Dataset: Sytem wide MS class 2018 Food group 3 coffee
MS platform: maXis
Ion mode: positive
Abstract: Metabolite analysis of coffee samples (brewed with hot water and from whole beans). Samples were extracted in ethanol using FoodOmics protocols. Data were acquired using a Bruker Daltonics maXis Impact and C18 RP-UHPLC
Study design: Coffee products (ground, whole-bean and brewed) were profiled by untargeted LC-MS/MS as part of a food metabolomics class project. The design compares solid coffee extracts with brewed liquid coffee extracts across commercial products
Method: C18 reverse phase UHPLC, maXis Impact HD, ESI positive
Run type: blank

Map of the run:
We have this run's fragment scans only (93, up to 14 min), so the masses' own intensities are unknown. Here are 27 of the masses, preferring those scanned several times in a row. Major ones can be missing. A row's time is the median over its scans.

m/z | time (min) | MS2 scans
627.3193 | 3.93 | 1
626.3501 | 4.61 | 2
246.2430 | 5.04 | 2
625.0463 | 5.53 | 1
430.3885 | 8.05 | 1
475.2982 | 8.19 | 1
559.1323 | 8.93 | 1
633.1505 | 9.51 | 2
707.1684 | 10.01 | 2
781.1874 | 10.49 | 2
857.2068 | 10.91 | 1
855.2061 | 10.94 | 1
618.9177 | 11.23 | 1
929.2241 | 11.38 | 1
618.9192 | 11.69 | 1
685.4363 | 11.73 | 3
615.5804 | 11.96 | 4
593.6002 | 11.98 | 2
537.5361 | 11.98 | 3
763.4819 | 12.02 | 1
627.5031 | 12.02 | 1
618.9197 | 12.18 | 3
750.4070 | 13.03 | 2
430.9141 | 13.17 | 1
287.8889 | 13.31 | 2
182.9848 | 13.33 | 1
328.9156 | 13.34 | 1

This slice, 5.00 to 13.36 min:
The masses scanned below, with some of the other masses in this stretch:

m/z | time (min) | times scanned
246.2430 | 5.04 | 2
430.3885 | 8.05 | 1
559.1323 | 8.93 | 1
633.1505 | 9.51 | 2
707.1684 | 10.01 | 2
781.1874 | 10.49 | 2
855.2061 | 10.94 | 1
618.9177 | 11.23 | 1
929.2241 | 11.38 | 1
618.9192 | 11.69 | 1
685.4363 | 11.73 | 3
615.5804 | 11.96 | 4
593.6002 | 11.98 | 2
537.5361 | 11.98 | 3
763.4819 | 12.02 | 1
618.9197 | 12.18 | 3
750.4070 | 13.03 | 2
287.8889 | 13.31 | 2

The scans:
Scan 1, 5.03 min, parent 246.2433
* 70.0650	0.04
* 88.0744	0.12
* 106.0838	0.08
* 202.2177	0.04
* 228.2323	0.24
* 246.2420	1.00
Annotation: The ion is C14H32NO2+. This scan alone may not settle the call.
Peaks: 228.2323 C14H30NO+ (H2O lost); 246.2420 C14H32NO2+ precursor

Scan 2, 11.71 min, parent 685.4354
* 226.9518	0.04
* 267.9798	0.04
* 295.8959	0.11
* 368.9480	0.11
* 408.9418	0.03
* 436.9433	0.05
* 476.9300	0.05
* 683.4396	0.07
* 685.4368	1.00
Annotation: The ion is C42H63NaO4P+. This ion alone may not settle the call.

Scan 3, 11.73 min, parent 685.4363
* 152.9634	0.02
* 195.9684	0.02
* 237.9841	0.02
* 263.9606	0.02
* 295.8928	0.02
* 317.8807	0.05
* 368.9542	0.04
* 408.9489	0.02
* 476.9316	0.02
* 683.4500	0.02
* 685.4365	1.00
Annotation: The ion is C42H63NaO4P+. This ion alone may not settle the call.

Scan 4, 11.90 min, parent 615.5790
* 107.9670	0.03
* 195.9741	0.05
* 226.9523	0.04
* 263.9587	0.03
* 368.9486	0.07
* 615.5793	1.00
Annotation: The ion is C38H76N2NaO2+. This ion alone may not settle the call.

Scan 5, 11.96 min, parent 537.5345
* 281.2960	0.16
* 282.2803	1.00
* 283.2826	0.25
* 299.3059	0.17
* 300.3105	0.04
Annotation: [M+H]+ of C34H68N2O2; a weak lead is N-[2-(hexadecanoylamino)ethyl]hexadecanamide, CCCCCCCCCCCCCCCC(=O)NCCNC(=O)CCCCCCCCCCCCCCC or something close to it. Class: Fatty Acyls.
Peaks: 281.2960 C18H37N2+; 282.2803 C18H36NO+; 299.3059 C18H39N2O+

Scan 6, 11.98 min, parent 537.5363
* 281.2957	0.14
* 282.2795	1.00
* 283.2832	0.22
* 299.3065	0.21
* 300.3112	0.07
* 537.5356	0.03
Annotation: [M+H]+ of C34H68N2O2; a weak lead is N-[2-(hexadecanoylamino)ethyl]hexadecanamide, CCCCCCCCCCCCCCCC(=O)NCCNC(=O)CCCCCCCCCCCCCCC or something close to it. Class: Fatty Acyls.
Peaks: 281.2957 C18H37N2+; 282.2795 C18H36NO+; 299.3065 C18H39N2O+; 537.5356 C34H69N2O2+ precursor

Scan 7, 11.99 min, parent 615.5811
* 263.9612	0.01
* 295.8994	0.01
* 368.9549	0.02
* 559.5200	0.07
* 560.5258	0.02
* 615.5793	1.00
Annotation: The ion is C38H76N2NaO2+. This ion alone may not settle the call.

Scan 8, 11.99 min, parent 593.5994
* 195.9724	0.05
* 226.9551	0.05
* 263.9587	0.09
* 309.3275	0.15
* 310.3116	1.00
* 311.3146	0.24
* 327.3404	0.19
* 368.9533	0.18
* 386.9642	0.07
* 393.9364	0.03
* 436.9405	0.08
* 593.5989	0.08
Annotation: Likely CCCCCCCCCCCCCCCCCC(=O)NCCNC(=O)CCCCCCCCCCCCCCCCC or a close isomer (C38H76N2O2, [M+H]+). Class: Fatty Acyls.
Peaks: 309.3275 C20H41N2+; 310.3116 C20H40NO+; 593.5989 C38H77N2O2+ precursor

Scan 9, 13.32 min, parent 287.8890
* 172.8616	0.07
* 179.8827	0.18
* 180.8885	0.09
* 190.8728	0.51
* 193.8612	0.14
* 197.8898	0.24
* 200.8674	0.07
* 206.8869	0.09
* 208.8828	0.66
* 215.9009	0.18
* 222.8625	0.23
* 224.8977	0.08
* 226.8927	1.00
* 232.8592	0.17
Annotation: Reads as inorganic or metal-containing ion.

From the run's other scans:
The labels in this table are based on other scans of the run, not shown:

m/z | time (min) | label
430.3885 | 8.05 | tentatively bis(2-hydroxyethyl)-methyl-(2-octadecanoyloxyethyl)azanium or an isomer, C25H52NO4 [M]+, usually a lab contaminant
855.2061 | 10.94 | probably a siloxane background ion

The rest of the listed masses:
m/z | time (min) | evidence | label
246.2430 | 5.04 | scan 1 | probably C14H32NO2+
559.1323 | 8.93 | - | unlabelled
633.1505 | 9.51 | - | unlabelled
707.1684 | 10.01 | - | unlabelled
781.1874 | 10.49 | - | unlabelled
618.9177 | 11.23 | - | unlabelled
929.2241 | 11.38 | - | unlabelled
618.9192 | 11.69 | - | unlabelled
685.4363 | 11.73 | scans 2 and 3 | probably C42H63NaO4P+
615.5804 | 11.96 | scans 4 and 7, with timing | probably [M+Na]+ of the molecule that gives 593.6002 (C38H76N2O2), usually a lab contaminant
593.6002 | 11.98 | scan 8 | likely CCCCCCCCCCCCCCCCCC(=O)NCCNC(=O)CCCCCCCCCCCCCCCCC or an isomer, C38H76N2O2 [M+H]+, usually a lab contaminant
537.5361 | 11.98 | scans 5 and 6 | tentatively N-[2-(hexadecanoylamino)ethyl]hexadecanamide or an isomer, C34H68N2O2 [M+H]+, usually a lab contaminant
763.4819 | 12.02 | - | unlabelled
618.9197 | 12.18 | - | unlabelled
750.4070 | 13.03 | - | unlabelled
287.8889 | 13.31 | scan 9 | probably an inorganic or metal-containing ion

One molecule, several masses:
- At 11.98 min, 2 masses probably come from one molecule, likely CCCCCCCCCCCCCCCCCC(=O)NCCNC(=O)CCCCCCCCCCCCCCCCC or an isomer (C38H76N2O2), usually a lab contaminant: 593.6002 [M+H]+ and 615.5804 [M+Na]+.